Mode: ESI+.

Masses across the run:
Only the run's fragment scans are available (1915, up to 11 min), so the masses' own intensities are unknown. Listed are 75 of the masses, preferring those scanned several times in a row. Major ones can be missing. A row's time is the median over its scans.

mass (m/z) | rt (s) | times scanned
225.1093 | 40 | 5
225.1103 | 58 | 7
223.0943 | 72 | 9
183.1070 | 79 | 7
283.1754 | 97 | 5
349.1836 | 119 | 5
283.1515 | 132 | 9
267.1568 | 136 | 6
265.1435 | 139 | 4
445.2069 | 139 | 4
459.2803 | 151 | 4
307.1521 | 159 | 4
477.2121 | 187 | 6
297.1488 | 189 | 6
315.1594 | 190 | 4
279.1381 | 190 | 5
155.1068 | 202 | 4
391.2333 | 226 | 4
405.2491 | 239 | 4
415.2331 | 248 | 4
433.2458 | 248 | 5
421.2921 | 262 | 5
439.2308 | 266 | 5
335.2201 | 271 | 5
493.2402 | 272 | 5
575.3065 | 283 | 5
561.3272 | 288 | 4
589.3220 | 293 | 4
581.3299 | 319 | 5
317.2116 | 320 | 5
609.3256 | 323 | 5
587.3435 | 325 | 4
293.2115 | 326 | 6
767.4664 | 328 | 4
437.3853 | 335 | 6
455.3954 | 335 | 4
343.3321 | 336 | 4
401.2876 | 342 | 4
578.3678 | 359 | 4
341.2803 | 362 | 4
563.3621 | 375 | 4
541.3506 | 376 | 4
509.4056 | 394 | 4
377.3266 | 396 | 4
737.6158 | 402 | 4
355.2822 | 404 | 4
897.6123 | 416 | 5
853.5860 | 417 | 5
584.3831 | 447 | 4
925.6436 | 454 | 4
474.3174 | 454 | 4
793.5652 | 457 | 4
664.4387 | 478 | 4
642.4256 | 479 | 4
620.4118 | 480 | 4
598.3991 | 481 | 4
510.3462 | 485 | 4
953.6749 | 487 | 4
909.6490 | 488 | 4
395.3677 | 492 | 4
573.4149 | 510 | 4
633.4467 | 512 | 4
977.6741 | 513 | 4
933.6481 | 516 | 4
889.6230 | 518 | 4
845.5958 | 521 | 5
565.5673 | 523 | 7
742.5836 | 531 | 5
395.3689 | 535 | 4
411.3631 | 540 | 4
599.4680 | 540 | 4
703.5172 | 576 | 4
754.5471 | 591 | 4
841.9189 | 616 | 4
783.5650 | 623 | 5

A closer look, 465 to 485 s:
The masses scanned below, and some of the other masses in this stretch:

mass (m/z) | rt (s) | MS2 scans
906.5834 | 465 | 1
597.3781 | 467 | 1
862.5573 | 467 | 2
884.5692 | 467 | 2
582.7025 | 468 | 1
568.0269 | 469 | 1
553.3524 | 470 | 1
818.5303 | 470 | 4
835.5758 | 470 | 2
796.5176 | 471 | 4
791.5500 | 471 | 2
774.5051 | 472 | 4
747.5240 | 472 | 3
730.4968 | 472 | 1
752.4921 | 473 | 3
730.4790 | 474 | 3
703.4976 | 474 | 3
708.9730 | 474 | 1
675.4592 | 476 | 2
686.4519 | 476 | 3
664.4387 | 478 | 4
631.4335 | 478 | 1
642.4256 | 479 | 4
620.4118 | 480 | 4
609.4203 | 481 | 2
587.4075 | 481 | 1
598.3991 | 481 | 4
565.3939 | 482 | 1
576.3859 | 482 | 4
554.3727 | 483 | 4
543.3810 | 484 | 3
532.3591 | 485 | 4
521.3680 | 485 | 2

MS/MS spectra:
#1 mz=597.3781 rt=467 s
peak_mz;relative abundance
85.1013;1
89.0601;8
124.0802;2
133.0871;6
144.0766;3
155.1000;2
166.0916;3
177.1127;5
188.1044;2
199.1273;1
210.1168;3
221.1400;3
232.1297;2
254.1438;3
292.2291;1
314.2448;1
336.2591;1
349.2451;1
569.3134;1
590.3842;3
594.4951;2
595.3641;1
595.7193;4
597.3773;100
Small ions: 144.0766 C5H10N3O2+, 89.0601 C4H9O2+, 85.1013 C6H13+.

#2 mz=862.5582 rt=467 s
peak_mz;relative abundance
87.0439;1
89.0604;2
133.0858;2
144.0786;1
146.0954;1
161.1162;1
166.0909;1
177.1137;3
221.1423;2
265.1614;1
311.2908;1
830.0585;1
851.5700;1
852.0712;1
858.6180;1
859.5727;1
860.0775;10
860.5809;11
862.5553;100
Small ions: 133.0858 C6H13O3+, 87.0439 C4H7O2+.

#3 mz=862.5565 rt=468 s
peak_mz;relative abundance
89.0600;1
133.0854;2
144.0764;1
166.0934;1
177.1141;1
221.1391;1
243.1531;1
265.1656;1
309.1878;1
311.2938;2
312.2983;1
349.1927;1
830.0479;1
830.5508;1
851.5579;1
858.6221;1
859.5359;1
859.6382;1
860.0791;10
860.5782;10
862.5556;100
Small ions: 144.0764 C5H10N3O2+, 89.0600 C4H9O2+.

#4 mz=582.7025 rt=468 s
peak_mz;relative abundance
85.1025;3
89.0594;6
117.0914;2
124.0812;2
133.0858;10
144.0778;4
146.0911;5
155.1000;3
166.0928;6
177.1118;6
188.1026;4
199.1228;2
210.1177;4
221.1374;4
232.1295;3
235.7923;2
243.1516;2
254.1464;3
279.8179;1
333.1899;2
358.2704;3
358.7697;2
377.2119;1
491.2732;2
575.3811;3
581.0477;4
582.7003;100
Small ions: 133.0858 C6H13O3+, 117.0914 C6H13O2+, 89.0594 C4H9O2+.

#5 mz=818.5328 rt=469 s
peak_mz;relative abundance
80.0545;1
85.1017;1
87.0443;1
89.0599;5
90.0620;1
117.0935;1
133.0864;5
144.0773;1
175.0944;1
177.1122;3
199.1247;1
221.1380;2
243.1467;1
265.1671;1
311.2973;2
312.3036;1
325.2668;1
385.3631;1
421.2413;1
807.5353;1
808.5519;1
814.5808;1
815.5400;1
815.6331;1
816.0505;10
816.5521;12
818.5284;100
Tentative composition C46H77NO9P+. This scan alone may not settle the call.

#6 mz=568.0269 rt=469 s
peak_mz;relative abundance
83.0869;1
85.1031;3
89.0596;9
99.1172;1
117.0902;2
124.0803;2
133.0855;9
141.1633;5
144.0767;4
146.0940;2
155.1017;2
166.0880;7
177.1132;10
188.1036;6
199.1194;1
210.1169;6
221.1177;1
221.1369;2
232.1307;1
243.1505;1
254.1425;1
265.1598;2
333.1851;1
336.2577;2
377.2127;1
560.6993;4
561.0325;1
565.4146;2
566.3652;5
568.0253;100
Small ions: 141.1633 C10H21+, 133.0855 C6H13O3+, 99.1172 C7H15+, 89.0596 C4H9O2+.

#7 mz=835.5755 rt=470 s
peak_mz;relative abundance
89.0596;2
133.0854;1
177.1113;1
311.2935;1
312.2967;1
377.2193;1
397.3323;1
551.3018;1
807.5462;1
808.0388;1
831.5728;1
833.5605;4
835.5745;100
Tentative composition C42H84NaO14+. This ion alone may not settle the call. Estimated probability 0.85.
Assigned peaks:
  89.0596 C4H9O2+
  133.0854 C6H13O3+
  177.1113 C8H17O4+
  311.2935 C20H39O2+
  397.3323 C24H45O4+
  551.3018 C24H48NaO12+
  807.5462 C40H80NaO14+ loss of C2H4
  835.5745 C42H84NaO14+ (precursor)

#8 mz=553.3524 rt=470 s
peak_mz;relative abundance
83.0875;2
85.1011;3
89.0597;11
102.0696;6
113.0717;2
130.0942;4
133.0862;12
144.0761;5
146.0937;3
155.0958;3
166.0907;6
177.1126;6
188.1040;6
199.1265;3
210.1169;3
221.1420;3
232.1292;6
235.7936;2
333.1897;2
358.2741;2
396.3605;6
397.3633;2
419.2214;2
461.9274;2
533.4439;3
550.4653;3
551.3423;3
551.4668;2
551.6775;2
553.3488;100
Tentative composition C32H50NaO6+. This scan alone may not settle the call.

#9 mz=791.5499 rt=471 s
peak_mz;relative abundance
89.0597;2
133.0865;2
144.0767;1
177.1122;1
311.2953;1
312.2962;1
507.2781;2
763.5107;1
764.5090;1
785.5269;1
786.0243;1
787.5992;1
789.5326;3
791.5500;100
Tentative composition C40H80NaO13+.

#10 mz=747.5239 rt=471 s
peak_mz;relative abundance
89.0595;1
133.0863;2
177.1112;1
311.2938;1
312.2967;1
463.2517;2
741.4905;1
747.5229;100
Tentative composition C38H76NaO12+. Estimated probability 0.54.
Assigned peaks:
  89.0595 C4H9O2+
  133.0863 C6H13O3+
  177.1112 C8H17O4+
  311.2938 C20H39O2+
  463.2517 C20H40NaO10+
  747.5229 C38H76NaO12+ (precursor)
Ranked candidates for C38H76O12 [M+Na]+:
  CCCCCCCCCCCCCCCCCC(=O)OCCOCCOCCOCCOCCOCCOCCOCCOCCOCCO (0.48)
  not listed (0.52)

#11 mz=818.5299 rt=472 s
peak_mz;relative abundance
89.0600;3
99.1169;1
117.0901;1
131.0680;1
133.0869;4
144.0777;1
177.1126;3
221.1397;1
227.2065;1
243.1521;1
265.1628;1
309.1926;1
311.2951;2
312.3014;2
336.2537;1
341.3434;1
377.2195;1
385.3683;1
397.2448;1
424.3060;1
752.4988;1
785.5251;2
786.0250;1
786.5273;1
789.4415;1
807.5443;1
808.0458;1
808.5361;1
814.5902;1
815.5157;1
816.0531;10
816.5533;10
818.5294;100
Tentative composition C46H77NO9P+. This scan alone may not settle the call.

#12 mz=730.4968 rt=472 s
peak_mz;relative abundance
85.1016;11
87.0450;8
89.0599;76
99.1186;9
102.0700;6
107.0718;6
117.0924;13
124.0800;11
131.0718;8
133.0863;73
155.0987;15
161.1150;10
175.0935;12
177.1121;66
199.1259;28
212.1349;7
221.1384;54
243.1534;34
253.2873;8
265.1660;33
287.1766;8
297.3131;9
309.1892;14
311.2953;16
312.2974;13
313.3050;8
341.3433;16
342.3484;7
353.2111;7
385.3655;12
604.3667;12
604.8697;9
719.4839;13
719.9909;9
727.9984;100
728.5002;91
Small ions: 133.0863 C6H13O3+, 89.0599 C4H9O2+, 85.1016 C6H13+.

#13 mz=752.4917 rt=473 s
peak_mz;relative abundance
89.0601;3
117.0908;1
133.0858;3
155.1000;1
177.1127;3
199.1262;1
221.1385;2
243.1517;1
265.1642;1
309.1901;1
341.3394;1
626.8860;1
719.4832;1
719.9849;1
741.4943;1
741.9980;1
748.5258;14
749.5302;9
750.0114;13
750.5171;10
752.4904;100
Small ions: 133.0858 C6H13O3+, 117.0908 C6H13O2+, 89.0601 C4H9O2+.

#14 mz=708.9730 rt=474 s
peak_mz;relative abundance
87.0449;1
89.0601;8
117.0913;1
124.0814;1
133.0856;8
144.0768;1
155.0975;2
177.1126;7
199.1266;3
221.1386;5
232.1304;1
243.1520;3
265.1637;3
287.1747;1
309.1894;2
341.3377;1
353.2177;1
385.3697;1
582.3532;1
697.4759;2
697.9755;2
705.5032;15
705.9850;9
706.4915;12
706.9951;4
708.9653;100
Small ions: 133.0856 C6H13O3+, 117.0913 C6H13O2+, 89.0601 C4H9O2+.

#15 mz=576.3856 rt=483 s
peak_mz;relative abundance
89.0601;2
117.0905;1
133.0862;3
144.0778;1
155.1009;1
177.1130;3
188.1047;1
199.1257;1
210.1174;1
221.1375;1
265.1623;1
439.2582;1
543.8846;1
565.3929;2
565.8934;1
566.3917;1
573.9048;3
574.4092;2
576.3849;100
Small ions: 133.0862 C6H13O3+, 89.0601 C4H9O2+.

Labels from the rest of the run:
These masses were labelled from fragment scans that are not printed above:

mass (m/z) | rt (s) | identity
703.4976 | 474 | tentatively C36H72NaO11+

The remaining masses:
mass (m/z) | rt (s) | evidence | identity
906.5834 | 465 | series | probably an ethoxylated polymer, one of a series with steps of C2H4O
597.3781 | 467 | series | probably an ethoxylated polymer, one of a series with steps of C2H4O
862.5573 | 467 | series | probably an ethoxylated polymer, one of a series with steps of C2H4O
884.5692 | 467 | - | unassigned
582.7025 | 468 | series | probably an ethoxylated polymer, one of a series with steps of C2H4O
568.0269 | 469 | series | probably an ethoxylated polymer, one of a series with steps of C2H4O
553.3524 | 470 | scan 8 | tentatively C32H50NaO6+, in a PEG-type series, so probably a contaminant
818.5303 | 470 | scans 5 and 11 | tentatively C46H77NO9P+, in a PEG-type series, so probably a contaminant
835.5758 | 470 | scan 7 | tentatively C42H84NaO14+
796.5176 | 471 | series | probably an ethoxylated polymer, one of a series with steps of C2H4O
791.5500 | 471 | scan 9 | tentatively C40H80NaO13+
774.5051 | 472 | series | probably an ethoxylated polymer, one of a series with steps of C2H4O
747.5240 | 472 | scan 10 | tentatively C38H76NaO12+
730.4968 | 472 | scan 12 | unassigned
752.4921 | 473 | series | probably an ethoxylated polymer, one of a series with steps of C2H4O
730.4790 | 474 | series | probably an ethoxylated polymer, one of a series with steps of C2H4O
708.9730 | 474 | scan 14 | unassigned
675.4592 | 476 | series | probably an ethoxylated polymer, one of a series with steps of C2H4O
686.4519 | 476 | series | probably an ethoxylated polymer, one of a series with steps of C2H4O
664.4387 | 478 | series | probably an ethoxylated polymer, one of a series with steps of C2H4O
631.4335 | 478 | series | probably an ethoxylated polymer, one of a series with steps of C2H4O
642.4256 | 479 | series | probably an ethoxylated polymer, one of a series with steps of C2H4O
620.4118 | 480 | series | probably an ethoxylated polymer, one of a series with steps of C2H4O
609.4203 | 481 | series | probably an ethoxylated polymer, one of a series with steps of C2H4O
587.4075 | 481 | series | probably an ethoxylated polymer, one of a series with steps of C2H4O
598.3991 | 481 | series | probably an ethoxylated polymer, one of a series with steps of C2H4O
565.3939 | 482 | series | probably an ethoxylated polymer, one of a series with steps of C2H4O
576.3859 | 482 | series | probably an ethoxylated polymer, one of a series with steps of C2H4O
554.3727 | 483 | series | probably an ethoxylated polymer, one of a series with steps of C2H4O
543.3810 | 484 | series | probably an ethoxylated polymer, one of a series with steps of C2H4O
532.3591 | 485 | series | probably an ethoxylated polymer, one of a series with steps of C2H4O
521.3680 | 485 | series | probably an ethoxylated polymer, one of a series with steps of C2H4O